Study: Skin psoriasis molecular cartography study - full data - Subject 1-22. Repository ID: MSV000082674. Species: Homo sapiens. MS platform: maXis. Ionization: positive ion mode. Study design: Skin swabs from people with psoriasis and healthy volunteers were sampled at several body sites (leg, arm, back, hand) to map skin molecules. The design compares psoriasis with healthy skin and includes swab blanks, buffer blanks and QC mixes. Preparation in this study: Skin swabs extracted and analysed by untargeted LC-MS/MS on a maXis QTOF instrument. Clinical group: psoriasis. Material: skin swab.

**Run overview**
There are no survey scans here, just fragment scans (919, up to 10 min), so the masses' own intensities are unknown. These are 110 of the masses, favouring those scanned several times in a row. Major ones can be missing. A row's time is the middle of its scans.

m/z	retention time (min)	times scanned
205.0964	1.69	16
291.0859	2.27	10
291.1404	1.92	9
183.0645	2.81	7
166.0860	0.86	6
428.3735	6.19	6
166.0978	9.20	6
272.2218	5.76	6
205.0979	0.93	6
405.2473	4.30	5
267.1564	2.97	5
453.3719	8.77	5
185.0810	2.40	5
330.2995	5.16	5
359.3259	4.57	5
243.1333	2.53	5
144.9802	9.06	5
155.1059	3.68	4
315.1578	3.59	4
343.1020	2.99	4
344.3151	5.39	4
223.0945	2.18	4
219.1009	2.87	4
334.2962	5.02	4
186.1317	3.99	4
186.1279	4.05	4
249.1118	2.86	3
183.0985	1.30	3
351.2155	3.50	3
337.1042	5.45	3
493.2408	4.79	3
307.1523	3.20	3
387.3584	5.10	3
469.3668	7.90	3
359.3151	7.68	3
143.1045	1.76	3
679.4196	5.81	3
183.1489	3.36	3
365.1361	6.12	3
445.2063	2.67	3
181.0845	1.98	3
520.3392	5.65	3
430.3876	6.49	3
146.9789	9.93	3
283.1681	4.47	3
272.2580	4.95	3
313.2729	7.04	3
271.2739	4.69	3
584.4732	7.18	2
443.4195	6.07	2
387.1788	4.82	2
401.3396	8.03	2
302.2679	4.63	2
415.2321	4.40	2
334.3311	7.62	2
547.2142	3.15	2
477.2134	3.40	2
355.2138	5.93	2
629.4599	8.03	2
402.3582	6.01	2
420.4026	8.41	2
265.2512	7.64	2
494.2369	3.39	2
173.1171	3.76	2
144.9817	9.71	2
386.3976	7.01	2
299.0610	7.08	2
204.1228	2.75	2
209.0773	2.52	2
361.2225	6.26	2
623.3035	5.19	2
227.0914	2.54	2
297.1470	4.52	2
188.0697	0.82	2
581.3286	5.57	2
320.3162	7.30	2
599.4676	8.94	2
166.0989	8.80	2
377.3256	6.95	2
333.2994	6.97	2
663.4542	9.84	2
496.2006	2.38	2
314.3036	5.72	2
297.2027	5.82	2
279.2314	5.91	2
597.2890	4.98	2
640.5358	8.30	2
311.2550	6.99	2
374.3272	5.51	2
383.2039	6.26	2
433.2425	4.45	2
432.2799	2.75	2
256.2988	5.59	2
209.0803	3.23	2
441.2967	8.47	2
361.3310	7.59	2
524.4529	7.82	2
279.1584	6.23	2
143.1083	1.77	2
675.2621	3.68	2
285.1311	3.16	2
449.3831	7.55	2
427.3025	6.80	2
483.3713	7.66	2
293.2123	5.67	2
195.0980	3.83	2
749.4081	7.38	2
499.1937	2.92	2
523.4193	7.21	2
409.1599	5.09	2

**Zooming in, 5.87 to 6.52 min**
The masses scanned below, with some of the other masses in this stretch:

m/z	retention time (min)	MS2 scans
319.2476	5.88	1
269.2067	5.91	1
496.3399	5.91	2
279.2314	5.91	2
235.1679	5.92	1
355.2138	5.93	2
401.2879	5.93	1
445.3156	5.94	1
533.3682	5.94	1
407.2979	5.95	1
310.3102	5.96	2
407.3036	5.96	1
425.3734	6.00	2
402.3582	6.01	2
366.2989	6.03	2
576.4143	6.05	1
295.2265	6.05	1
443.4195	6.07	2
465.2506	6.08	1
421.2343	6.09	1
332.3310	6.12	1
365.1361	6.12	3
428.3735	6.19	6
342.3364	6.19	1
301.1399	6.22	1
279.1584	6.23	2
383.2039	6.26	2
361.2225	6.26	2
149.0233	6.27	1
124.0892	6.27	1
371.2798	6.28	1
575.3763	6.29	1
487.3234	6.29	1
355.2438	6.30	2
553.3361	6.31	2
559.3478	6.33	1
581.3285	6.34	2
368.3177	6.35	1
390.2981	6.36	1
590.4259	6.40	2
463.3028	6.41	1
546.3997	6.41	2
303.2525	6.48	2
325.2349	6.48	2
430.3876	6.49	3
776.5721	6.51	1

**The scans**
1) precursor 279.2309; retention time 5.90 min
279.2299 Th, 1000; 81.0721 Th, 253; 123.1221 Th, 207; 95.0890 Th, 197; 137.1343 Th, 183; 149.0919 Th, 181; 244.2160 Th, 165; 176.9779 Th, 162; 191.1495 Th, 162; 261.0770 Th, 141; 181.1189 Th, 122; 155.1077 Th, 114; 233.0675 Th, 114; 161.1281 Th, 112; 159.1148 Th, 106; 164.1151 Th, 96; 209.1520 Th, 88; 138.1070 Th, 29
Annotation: Composition C18H31O2+; not identified further. A better scan would help confirm this. Some main peaks are unassigned, so the spectrum may be mixed.

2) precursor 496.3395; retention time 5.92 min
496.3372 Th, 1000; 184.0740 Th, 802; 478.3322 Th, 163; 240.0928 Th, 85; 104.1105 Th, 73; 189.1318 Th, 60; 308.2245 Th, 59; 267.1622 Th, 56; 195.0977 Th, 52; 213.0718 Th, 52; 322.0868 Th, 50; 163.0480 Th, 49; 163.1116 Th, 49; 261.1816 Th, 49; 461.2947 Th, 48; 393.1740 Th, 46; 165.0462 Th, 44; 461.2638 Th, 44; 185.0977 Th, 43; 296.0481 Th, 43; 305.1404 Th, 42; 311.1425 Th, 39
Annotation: Composition C24H51NO7P+; not identified further. Estimated probability 0.99. Likely class: Glycerophospholipids.
Annotated peaks:
- 496.3372: C24H51NO7P+ precursor
- 478.3322: C24H49NO6P+ (loss of H2O)
- 184.0740: C5H15NO4P+
- 163.1116: C11H15O+

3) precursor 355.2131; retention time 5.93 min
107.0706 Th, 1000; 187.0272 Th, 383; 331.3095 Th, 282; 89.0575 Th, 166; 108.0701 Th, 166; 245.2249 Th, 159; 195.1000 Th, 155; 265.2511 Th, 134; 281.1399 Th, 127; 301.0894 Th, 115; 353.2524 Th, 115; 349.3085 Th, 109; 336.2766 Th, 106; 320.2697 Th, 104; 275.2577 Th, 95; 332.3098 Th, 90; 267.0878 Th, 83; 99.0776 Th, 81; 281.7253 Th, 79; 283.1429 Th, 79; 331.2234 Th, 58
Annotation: Tentatively 2-(2-dodecoxyethoxy)ethyl hydrogen sulfate, CCCCCCCCCCCCOCCOCCOS(=O)(=O)O or a related isomer (C16H34O6S, [M+H]+). Estimated probability 0.69. Likely class: Organic sulfuric acids and derivatives. A better scan would help confirm this.
Annotated peaks:
- 281.1399: C12H25O5S+ (loss of C4H10O)
- 275.2577: C16H35O3+ (loss of SO3)
- 195.1000: C11H15O3+
- 187.0272: C4H11O6S+
- 107.0706: C4H11O3+

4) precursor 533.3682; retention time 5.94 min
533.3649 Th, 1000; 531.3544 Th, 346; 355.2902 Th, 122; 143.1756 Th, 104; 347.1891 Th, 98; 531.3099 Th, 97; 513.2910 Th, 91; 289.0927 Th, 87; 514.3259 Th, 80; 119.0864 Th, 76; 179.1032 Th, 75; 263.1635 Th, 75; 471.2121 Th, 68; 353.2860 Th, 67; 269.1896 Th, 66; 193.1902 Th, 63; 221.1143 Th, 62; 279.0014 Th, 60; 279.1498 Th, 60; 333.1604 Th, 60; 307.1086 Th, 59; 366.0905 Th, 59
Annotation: Tentative composition C26H54NaO9+. This ion alone may not settle the call.

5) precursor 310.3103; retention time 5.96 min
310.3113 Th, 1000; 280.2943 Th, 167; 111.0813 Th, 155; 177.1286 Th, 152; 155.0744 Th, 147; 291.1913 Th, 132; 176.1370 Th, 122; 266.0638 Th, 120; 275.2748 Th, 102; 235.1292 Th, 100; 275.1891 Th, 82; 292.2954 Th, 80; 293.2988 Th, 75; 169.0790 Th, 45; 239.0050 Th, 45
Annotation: Tentative composition C20H40NO+. A better scan would help confirm this.

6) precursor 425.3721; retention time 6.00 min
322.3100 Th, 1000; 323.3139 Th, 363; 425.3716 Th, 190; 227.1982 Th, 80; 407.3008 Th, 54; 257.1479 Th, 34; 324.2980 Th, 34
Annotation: Tentatively CCCCCCCCC=CCCCCCCCC(=O)NCCC[N+](C)(C)CC(=O)[O-] or a related isomer (C25H48N2O3, [M+H]+). A better scan would help confirm this. Estimated probability 0.52.
Annotated peaks:
- 425.3716: C25H49N2O3+ precursor
- 322.3100: C21H40NO+

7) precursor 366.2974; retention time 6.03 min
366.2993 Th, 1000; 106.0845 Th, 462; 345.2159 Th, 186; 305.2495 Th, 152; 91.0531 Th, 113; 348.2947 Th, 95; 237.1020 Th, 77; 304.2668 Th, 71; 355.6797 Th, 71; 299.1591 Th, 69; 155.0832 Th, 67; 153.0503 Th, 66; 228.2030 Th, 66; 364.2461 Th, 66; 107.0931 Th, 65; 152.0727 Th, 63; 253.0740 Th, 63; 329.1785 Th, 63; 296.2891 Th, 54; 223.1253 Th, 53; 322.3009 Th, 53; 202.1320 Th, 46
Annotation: Composition C22H40NO3+; not identified further. A better scan would help confirm this.

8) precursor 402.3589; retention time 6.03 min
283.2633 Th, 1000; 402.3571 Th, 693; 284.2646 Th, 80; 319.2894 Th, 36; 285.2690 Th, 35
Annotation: Tentative composition C23H48NO4+. A better scan would help confirm this. Estimated probability 0.87.
Annotated peaks:
- 402.3571: C23H48NO4+ precursor
- 283.2633: C18H35O2+

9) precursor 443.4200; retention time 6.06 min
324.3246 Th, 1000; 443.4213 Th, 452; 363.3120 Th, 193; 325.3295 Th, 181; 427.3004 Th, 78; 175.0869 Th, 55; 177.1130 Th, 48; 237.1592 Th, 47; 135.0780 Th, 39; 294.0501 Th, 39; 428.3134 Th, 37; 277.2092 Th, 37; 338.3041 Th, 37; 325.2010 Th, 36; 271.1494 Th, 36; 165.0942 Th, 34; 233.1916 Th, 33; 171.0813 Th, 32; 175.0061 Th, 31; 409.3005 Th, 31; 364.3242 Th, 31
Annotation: Tentative composition C26H55N2O3+. Estimated probability 0.81. Likely class: Fatty Acyls.
Chance of each structure for C26H55N2O3 [M]+:
- CCCCCCCCCCCCCCCCCC(=O)NCCC[N+](C)(C)CC(O)CO 49%
- not listed 51%
Annotated peaks:
- 443.4213: C26H55N2O3+ precursor
- 324.3246: C21H42NO+

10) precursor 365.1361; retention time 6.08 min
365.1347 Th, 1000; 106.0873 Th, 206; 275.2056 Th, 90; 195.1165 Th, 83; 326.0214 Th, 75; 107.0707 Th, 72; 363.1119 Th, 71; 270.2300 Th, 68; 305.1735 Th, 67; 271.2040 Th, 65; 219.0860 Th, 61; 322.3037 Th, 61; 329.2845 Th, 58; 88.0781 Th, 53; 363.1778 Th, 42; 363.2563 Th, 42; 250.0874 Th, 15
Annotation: Tentative composition C20H22NaO5+. A better scan would help confirm this.

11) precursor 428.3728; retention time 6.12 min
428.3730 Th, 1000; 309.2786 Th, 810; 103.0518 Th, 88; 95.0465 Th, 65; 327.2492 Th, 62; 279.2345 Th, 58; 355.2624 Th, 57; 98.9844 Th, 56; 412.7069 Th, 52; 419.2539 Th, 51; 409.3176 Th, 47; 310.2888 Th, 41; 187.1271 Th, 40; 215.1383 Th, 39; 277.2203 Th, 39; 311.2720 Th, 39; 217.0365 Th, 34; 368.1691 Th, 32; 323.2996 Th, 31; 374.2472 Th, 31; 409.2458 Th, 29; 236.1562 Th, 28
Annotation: Composition C25H50NO4+; not identified further. Estimated probability 0.96.
Annotated peaks:
- 428.3730: C25H50NO4+ precursor
- 311.2720: C23H35+
- 309.2786: C20H37O2+

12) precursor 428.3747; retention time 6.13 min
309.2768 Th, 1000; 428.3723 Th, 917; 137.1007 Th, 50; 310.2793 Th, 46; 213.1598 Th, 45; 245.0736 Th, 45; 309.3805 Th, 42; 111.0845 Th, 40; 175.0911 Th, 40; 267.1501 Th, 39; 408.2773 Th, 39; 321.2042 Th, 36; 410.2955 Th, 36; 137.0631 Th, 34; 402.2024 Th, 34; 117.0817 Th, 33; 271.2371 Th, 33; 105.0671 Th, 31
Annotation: Tentative composition C25H50NO4+. Estimated probability 0.83.
Annotated peaks:
- 428.3723: C25H50NO4+ precursor
- 309.2768: C20H37O2+

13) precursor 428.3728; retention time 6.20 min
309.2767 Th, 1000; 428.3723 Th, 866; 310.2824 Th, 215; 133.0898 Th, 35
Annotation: Composition C25H50NO4+; not identified further. A better scan would help confirm this. Estimated probability 0.97.
Annotated peaks:
- 428.3723: C25H50NO4+ precursor
- 309.2767: C20H37O2+

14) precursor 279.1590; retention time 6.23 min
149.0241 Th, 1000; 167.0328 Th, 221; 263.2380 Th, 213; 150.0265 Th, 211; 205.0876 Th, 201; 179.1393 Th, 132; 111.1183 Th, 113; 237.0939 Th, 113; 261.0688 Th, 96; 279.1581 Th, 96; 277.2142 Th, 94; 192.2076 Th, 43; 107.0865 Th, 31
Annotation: Likely formula C16H22O4 ([M+H]+, ion C16H23O4+). Estimated probability 0.87. Likely class: Benzene and substituted derivatives.
Chance of each structure for C16H22O4 [M+H]+:
- Dibutyl phthalate, CCCCOC(=O)c1ccccc1C(=O)OCCCC 19%
- Diisobutyl phthalate, CC(C)COC(=O)c1ccccc1C(=O)OCC(C)C 7%
- not listed 74%
Annotated peaks:
- 279.1581: C16H23O4+ precursor
- 167.0328: C8H7O4+
- 149.0241: C8H5O3+

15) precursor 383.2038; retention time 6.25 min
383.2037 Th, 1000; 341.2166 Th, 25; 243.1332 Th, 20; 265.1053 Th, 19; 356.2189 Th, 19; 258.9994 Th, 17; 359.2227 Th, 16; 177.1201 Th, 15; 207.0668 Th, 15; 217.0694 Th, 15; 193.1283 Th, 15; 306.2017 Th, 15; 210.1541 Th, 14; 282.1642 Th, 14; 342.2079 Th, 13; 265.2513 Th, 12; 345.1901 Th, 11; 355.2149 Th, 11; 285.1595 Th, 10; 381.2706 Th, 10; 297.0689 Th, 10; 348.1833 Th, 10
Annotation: Tentative composition C18H32NaO7+. A better scan would help confirm this.

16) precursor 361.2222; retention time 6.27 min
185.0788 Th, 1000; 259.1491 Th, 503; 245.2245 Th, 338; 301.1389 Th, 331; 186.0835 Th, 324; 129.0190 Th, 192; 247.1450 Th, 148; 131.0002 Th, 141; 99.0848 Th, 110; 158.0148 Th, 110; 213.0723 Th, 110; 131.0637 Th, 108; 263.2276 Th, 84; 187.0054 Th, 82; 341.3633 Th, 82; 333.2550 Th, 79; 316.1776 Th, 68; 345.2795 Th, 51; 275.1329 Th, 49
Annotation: Composition C18H33O7+; not identified further. Some main peaks are unassigned, so the spectrum may be mixed.

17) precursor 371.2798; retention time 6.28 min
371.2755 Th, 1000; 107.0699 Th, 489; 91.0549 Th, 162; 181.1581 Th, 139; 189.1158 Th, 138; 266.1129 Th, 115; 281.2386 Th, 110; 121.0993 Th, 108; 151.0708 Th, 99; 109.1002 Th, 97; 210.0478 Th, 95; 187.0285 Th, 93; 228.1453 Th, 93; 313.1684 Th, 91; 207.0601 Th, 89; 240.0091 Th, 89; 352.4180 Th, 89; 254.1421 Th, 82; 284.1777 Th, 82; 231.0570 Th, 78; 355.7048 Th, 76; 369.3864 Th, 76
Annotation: By mass alone: 107.0699 C4H11O3+, 91.0549 C7H7+. Often a marker: 91.0549 (benzyl or tropylium); isomers are possible. Formula: undetermined. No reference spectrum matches.

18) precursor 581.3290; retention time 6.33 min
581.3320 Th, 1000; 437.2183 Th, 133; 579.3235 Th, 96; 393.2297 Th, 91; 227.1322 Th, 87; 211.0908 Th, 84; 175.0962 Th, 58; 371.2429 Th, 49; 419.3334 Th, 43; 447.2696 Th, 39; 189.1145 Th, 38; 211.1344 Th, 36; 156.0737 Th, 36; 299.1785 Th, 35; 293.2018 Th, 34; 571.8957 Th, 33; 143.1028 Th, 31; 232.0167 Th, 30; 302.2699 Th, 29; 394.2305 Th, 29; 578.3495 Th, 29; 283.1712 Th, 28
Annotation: Tentative composition C29H50NaO10+. This ion alone may not settle the call.

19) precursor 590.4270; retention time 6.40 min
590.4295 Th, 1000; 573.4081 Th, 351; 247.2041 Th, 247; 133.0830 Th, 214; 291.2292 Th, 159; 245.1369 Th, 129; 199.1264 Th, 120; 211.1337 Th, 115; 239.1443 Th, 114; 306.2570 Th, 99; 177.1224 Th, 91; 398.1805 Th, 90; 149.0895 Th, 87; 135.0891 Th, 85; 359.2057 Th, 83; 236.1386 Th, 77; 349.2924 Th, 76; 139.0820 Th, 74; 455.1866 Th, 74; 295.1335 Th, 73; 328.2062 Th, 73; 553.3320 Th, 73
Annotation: Composition C31H60NO9+; not identified further. A better scan would help confirm this.

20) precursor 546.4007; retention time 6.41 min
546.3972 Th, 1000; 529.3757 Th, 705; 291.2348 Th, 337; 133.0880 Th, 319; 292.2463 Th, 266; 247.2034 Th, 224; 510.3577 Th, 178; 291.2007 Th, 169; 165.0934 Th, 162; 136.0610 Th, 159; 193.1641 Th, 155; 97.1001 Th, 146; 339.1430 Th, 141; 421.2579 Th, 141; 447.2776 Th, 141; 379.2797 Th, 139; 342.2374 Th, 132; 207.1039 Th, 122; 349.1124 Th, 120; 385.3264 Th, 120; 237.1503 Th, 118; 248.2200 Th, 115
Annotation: Tentative composition C29H56NO8+.

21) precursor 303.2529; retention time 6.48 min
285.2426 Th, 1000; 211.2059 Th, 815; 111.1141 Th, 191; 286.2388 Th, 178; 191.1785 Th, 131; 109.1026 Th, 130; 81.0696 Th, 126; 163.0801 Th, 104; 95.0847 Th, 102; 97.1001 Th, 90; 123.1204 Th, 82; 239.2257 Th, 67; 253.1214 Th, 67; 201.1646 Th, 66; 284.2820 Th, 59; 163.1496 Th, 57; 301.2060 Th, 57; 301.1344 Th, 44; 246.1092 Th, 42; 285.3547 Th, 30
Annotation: A weak lead: MG 14:0, C17H34O4, [M+H]+. A better scan would help confirm this. Estimated probability 0.55.
Annotated peaks:
- 285.2426: C17H33O3+ (loss of H2O)
- 211.2059: C14H27O+ (loss of C3H8O3)
- 201.1646: C15H21+
- 191.1785: C14H23+
- 97.1001: C7H13+
- 95.0847: C7H11+
- 81.0696: C6H9+

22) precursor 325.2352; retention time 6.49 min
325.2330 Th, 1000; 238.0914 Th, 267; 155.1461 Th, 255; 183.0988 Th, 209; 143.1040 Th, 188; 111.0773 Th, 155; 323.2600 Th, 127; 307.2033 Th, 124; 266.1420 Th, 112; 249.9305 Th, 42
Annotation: Comes out with scan 21, and the two masses fit one molecule, C17H34O4, as [M+H]+ there and [M+Na]+ here. That would make the ion C17H34NaO4+.

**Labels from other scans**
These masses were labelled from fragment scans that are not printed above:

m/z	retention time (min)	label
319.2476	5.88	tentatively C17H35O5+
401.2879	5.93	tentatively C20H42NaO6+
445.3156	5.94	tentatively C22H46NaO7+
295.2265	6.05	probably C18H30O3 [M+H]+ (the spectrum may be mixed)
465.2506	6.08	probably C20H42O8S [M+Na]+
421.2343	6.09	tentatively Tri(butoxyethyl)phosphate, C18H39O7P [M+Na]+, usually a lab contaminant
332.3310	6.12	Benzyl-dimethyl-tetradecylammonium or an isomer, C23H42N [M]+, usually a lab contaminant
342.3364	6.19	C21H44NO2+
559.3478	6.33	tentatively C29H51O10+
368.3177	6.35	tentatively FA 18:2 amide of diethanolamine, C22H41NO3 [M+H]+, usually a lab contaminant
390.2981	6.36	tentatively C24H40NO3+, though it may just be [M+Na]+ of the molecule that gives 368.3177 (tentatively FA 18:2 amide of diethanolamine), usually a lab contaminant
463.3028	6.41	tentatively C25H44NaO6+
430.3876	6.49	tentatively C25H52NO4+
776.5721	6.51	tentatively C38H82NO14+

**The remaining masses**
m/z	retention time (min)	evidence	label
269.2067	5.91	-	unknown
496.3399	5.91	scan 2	C24H51NO7P+
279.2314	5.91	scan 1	probably C18H31O2+ (the spectrum may be mixed)
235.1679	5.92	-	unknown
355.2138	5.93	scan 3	tentatively 2-(2-dodecoxyethoxy)ethyl hydrogen sulfate or an isomer, C16H34O6S [M+H]+, usually a lab contaminant
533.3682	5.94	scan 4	tentatively C26H54NaO9+
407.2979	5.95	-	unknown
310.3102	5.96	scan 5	tentatively C20H40NO+
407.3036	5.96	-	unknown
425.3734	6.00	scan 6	tentatively CCCCCCCCC=CCCCCCCCC(=O)NCCC[N+](C)(C)CC(=O)[O-] or an isomer, C25H48N2O3 [M+H]+, usually a lab contaminant
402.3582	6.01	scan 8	tentatively C23H48NO4+
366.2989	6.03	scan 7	probably C22H40NO3+
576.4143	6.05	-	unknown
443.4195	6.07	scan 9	tentatively C26H55N2O3+
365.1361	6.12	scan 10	tentatively C20H22NaO5+
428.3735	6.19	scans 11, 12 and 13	C25H50NO4+
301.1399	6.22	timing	probably [M+Na]+ of the molecule that gives 279.1584 (C16H22O4)
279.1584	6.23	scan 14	probably C16H22O4 [M+H]+
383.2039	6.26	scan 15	tentatively C18H32NaO7+
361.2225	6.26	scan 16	probably C18H33O7+ (the spectrum may be mixed)
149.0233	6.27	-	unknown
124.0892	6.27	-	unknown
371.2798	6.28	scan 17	unknown
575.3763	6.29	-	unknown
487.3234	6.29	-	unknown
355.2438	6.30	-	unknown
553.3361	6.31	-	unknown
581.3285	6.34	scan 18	tentatively C29H50NaO10+
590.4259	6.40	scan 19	probably C31H60NO9+
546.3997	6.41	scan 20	tentatively C29H56NO8+
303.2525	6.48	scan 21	tentatively MG 14:0, C17H34O4 [M+H]+
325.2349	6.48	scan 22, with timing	probably [M+Na]+ of the molecule that gives 303.2525 (tentatively MG 14:0)

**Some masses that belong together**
- At 6.23 min, 2 masses probably come from one molecule, C16H22O4: 279.1584 [M+H]+ and 301.1399 [M+Na]+.
- At 6.48 min, 2 masses probably come from one molecule, tentatively MG 14:0 (C17H34O4): 303.2525 [M+H]+ and 325.2349 [M+Na]+.